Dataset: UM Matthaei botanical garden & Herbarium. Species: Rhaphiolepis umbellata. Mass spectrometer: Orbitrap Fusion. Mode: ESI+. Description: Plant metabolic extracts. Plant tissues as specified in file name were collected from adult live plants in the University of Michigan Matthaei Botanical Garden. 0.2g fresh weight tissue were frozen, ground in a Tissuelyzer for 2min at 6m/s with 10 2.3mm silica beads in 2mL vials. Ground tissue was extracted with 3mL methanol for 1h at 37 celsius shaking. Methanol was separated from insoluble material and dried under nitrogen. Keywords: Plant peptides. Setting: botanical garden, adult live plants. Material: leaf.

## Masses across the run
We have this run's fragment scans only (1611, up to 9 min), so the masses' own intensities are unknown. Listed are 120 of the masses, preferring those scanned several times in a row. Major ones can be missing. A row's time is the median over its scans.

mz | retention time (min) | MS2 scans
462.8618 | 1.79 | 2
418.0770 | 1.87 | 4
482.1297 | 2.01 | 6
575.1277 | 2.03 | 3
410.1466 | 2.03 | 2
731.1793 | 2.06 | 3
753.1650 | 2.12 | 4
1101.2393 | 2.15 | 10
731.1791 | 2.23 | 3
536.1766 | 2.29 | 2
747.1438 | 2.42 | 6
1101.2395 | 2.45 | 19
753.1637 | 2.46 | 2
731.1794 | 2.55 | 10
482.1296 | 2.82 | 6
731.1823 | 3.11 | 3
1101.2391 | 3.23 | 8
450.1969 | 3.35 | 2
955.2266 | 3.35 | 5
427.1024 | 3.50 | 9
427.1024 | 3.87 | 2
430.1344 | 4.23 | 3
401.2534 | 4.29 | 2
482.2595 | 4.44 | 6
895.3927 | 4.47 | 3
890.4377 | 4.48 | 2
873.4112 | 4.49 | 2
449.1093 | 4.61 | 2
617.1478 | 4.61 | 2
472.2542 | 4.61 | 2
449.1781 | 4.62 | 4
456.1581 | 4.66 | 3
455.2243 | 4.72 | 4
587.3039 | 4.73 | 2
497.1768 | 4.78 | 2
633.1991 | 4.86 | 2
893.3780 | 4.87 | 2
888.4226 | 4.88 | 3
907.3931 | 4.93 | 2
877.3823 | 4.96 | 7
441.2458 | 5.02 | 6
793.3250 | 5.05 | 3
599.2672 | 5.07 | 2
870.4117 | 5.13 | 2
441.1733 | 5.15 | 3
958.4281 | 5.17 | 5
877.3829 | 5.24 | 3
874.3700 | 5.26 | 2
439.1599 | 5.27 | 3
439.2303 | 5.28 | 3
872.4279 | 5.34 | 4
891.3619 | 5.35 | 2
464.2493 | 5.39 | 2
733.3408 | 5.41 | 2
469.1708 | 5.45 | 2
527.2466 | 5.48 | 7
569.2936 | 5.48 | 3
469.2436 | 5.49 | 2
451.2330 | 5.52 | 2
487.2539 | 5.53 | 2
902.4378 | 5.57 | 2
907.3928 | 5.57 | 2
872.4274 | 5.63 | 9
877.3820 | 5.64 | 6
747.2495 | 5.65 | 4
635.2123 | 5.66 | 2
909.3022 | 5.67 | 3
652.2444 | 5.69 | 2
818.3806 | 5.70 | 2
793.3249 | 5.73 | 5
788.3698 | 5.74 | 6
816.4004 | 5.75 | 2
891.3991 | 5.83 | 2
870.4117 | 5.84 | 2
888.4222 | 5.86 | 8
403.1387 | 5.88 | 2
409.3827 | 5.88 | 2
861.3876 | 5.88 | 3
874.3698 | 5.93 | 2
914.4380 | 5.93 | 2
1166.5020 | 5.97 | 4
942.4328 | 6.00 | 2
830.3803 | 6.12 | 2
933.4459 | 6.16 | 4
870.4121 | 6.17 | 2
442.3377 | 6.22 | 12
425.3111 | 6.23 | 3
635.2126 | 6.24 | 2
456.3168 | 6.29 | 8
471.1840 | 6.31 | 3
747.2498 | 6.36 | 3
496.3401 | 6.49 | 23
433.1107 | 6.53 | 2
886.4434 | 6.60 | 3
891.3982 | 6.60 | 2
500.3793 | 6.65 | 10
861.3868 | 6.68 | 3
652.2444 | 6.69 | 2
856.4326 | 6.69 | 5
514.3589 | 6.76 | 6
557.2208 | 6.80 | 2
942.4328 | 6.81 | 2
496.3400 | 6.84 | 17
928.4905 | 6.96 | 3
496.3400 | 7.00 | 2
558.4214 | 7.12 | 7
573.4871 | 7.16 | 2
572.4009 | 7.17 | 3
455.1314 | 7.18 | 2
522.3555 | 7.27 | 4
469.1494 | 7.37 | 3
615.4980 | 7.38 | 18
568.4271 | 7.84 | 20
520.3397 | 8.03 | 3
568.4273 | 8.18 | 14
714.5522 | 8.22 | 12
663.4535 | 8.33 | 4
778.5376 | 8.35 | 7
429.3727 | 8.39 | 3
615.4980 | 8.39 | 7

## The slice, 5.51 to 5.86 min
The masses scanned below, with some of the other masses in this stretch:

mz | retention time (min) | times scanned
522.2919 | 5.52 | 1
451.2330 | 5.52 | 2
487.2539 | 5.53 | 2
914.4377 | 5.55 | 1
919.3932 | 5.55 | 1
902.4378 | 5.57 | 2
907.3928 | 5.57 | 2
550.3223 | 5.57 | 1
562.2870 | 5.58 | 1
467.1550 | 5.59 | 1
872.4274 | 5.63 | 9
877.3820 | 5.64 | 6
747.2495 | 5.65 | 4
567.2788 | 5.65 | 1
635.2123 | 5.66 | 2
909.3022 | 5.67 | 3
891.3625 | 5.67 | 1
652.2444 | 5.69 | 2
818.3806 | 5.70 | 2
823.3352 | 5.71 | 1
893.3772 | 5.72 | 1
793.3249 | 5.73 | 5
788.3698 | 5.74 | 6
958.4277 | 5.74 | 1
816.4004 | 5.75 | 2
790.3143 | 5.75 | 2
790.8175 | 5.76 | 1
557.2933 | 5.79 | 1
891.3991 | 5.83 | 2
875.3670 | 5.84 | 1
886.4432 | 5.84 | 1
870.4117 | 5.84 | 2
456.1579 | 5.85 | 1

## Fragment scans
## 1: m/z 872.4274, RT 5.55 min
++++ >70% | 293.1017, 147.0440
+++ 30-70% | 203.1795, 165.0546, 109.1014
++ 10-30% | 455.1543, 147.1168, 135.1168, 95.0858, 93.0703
C42H66NO18+; most likely C42H62O18 as [M+NH4]+. No structure assigned.

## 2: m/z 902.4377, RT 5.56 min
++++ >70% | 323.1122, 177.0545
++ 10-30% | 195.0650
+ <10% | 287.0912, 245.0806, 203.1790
C43H68NO19+; most likely C43H64O19 as [M+NH4]+. No structure assigned.

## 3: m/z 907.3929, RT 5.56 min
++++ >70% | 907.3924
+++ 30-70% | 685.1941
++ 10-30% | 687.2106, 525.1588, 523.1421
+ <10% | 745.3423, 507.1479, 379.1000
Appears at about the same time as scan 2, and together they fit one molecule, C43H64O19, as [M+NH4]+ there and [M+Na]+ here. So this ion is probably C43H64NaO19+.

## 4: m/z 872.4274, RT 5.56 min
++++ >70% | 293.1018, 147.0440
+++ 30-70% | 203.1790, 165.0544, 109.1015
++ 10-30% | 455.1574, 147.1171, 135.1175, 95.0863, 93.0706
C42H66NO18+; most likely C42H62O18 as [M+NH4]+. No structure assigned.

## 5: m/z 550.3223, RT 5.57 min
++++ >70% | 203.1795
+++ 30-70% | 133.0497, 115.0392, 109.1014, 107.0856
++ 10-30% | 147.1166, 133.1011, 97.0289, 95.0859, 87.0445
C26H48NO11+; most likely C26H44O11 as [M+NH4]+. No structure assigned. Class: Prenol lipids.

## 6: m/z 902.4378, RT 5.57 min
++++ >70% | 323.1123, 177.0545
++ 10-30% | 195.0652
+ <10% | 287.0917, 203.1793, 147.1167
C43H68NO19+; most likely C43H64O19 as [M+NH4]+. No structure assigned.

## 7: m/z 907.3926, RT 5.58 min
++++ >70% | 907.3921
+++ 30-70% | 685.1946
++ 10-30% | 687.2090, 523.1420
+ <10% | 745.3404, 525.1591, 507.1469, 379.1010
Comes out with scan 2, and the two masses fit one molecule, C43H64O19, as [M+NH4]+ there and [M+Na]+ here. So this ion is probably C43H64NaO19+.

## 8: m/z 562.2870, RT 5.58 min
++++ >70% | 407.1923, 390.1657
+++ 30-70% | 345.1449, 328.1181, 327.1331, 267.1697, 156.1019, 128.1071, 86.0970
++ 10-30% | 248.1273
C27H40N5O8+; most likely C27H39N5O8 as [M+H]+. No structure assigned. Class: Carboxylic acids and derivatives.

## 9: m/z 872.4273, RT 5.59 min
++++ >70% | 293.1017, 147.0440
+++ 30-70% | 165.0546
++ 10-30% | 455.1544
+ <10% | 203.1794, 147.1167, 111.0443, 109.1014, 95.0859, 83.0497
C42H66NO18+; most likely C42H62O18 as [M+NH4]+. No structure assigned.

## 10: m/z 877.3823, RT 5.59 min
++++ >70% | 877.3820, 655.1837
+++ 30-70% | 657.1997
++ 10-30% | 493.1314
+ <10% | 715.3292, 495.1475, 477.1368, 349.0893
Elutes with scan 1, and together they fit one molecule, C42H62O18, as [M+NH4]+ there and [M+Na]+ here. So this ion is probably C42H62NaO18+.

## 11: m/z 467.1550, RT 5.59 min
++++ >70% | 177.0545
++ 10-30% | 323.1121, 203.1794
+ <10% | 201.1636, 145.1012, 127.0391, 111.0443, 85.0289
C22H27O11+; most likely C22H30O13 as [M+H-2H2O]+. No structure assigned.

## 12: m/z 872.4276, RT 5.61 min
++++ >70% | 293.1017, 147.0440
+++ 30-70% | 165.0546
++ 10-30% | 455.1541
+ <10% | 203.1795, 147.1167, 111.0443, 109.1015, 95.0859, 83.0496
C42H66NO18+; most likely C42H62O18 as [M+NH4]+. No structure assigned.

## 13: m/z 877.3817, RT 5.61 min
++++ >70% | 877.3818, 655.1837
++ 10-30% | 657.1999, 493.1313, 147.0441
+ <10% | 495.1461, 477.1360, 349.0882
Appears at about the same time as scan 1, and the two masses fit one molecule, C42H62O18, as [M+NH4]+ there and [M+Na]+ here. So this ion is probably C42H62NaO18+.

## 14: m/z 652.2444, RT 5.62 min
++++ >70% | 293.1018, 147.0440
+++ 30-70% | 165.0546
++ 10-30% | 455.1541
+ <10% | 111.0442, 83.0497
C27H42NO17+; most likely C27H38O17 as [M+NH4]+. No structure assigned. Class: Cinnamic acids and derivatives.

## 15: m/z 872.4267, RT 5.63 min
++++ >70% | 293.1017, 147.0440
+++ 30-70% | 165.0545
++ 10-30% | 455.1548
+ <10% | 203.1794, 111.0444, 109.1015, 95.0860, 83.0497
C42H66NO18+; most likely C42H62O18 as [M+NH4]+. No structure assigned.

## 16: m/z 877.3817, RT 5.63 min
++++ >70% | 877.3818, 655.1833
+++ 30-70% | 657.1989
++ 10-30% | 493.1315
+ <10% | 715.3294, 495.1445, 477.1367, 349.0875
Appears at about the same time as scan 1, and together they fit one molecule, C42H62O18, as [M+NH4]+ there and [M+Na]+ here. That would make the ion C42H62NaO18+.

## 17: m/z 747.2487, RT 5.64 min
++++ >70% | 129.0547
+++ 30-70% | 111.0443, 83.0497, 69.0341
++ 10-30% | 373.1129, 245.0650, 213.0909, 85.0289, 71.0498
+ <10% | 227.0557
Fragments with one fitting formula: 111.0443 C6H7O2+, 85.0289 C4H5O2+, 83.0497 C5H7O+, 71.0498 C4H7O+, 69.0341 C4H5O+. Ranked ion formulas (unconfirmed): C36H43O17+ 0.79. If right, neutral C36H42O17, [M+H]+.

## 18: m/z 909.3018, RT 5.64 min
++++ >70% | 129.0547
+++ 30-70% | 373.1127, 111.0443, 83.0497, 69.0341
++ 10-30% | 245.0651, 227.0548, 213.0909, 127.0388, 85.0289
Best ion formula, uncertain: C42H53O22+.

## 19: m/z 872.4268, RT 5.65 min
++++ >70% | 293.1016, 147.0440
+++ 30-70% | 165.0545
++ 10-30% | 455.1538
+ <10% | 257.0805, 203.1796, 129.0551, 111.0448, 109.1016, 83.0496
C42H66NO18+; most likely C42H62O18 as [M+NH4]+. No structure assigned.

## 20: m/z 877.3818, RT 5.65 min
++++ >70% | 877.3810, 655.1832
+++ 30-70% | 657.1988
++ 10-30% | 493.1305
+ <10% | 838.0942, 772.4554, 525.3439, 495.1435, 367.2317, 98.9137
Comes out with scan 1, and together they fit one molecule, C42H62O18, as [M+NH4]+ there and [M+Na]+ here. So this ion is probably C42H62NaO18+.

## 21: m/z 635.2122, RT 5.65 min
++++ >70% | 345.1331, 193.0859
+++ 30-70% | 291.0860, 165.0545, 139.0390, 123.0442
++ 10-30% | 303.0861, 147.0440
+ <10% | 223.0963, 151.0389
C34H35O12+; most likely C34H34O12 as [M+H]+. No structure assigned. Class: Flavonoids.

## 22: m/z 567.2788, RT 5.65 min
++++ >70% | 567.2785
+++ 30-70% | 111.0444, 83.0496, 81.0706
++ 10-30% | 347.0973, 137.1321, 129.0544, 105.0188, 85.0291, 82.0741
Best ion formula, uncertain: C29H43O11+.

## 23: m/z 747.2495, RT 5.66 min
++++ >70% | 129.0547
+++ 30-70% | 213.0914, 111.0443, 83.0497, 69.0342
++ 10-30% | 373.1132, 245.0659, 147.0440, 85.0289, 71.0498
Fragments with one fitting formula: 111.0443 C6H7O2+, 85.0289 C4H5O2+, 83.0497 C5H7O+, 71.0498 C4H7O+, 69.0342 C4H5O+. Ranked ion formulas (unconfirmed): C36H43O17+ 0.78. If right, neutral C36H42O17, [M+H]+.

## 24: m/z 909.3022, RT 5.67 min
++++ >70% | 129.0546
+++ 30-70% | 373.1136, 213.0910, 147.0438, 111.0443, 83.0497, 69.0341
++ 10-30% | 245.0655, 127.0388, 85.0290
Best ion formula, uncertain: C42H53O22+.

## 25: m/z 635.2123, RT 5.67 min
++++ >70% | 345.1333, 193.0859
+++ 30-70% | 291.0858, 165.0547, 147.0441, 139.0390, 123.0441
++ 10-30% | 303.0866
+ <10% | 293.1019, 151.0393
C34H35O12+; most likely C34H34O12 as [M+H]+. No structure assigned. Class: Flavonoids.

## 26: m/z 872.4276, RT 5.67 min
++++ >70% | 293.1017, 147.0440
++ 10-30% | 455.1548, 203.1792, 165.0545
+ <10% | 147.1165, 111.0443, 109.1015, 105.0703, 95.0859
C42H66NO18+; most likely C42H62O18 as [M+NH4]+. No structure assigned.

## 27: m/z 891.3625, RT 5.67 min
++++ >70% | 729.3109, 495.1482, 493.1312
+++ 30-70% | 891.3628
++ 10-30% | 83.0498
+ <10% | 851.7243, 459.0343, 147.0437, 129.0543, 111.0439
Neutral losses: C6H10O5 to 729.3109. Fragments with one fitting formula: 83.0498 C5H7O+.

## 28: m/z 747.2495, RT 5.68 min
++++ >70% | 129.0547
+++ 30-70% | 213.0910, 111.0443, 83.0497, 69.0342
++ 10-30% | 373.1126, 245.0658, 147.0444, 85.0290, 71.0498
Fragments with one fitting formula: 111.0443 C6H7O2+, 85.0290 C4H5O2+, 83.0497 C5H7O+, 71.0498 C4H7O+, 69.0342 C4H5O+. Ranked ion formulas (unconfirmed): C36H43O17+ 0.81. If right, neutral C36H42O17, [M+H]+.

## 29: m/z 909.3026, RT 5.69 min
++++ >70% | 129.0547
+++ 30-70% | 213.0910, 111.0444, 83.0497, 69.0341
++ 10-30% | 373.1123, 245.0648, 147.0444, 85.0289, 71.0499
Best ion formula, uncertain: C42H53O22+.

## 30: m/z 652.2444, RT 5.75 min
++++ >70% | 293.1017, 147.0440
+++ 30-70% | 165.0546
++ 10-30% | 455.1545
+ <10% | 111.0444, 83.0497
C27H42NO17+; most likely C27H38O17 as [M+NH4]+. No structure assigned. Class: Cinnamic acids and derivatives.

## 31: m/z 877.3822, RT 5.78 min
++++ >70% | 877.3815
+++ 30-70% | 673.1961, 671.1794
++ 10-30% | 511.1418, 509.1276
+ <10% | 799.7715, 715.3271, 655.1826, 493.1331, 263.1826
This mass peaks at the same time as that of scan 1, and together they fit one molecule, C42H62O18, as [M+NH4]+ there and [M+Na]+ here. The ion is then C42H62NaO18+.

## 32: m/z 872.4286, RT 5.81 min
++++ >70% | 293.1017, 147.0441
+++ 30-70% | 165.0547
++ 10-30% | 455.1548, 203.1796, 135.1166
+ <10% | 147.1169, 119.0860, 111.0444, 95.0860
C42H66NO18+; most likely C42H62O18 as [M+NH4]+. No structure assigned.

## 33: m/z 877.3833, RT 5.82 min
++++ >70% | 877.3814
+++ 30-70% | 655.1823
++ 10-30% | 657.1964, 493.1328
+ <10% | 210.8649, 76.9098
This mass peaks at the same time as that of scan 1, and the two masses fit one molecule, C42H62O18, as [M+NH4]+ there and [M+Na]+ here. So this ion is probably C42H62NaO18+.

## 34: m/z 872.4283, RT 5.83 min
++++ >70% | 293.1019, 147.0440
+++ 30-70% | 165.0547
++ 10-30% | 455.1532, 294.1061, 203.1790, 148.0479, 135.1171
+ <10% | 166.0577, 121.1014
C42H66NO18+; most likely C42H62O18 as [M+NH4]+. No structure assigned.

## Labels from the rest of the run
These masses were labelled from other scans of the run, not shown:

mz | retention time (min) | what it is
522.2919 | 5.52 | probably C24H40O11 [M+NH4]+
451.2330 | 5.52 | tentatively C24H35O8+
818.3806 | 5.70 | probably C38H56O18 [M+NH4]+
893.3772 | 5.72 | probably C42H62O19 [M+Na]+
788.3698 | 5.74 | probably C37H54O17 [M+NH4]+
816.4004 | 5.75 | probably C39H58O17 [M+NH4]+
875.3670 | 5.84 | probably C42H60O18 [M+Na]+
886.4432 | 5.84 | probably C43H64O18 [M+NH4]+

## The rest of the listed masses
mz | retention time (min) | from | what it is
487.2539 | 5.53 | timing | probably [M+H-H2O]+ of the molecule that gives 522.2919 (C24H40O11)
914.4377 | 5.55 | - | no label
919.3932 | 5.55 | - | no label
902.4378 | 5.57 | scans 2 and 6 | probably C43H64O19 [M+NH4]+
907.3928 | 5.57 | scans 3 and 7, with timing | probably [M+Na]+ of the molecule that gives 902.4378 (C43H64O19)
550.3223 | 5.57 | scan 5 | probably C26H44O11 [M+NH4]+
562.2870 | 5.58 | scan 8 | probably C27H39N5O8 [M+H]+
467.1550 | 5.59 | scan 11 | probably C22H30O13 [M+H-2H2O]+
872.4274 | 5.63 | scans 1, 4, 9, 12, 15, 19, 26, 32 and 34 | probably C42H62O18 [M+NH4]+
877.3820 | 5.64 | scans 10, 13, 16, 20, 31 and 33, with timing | probably [M+Na]+ of the molecule that gives 872.4274 (C42H62O18)
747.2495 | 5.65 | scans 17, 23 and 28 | no label
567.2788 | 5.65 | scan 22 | tentatively C29H43O11+
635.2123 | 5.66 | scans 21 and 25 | probably C34H34O12 [M+H]+
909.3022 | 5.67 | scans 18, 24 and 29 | tentatively C42H53O22+
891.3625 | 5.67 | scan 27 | no label
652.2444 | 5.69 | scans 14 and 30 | probably C27H38O17 [M+NH4]+
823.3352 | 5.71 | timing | probably [M+Na]+ of the molecule that gives 818.3806 (C38H56O18)
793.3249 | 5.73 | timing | probably [M+Na]+ of the molecule that gives 788.3698 (C37H54O17)
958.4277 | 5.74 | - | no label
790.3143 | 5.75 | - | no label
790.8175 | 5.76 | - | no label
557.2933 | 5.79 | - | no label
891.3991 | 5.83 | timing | probably [M+Na]+ of the molecule that gives 886.4432 (C43H64O18)
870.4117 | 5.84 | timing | probably [M+NH4]+ of the molecule that gives 875.3670 (C42H60O18)
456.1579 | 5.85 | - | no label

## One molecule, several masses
- At 5.52 min, 2 masses probably come from one molecule, C24H40O11: 522.2919 [M+NH4]+ and 487.2539 [M+H-H2O]+.
- At 5.57 min, 2 masses probably come from one molecule, C43H64O19: 902.4378 [M+NH4]+ and 907.3928 [M+Na]+.
- At 5.63 min, 2 masses probably come from one molecule, C42H62O18: 872.4274 [M+NH4]+ and 877.3820 [M+Na]+.
- At 5.70 min, 2 masses probably come from one molecule, C38H56O18: 818.3806 [M+NH4]+ and 823.3352 [M+Na]+.
- At 5.74 min, 2 masses probably come from one molecule, C37H54O17: 788.3698 [M+NH4]+ and 793.3249 [M+Na]+.
- At 5.84 min, 2 masses probably come from one molecule, C42H60O18: 875.3670 [M+Na]+ and 870.4117 [M+NH4]+.
- At 5.84 min, 2 masses probably come from one molecule, C43H64O18: 886.4432 [M+NH4]+ and 891.3991 [M+Na]+.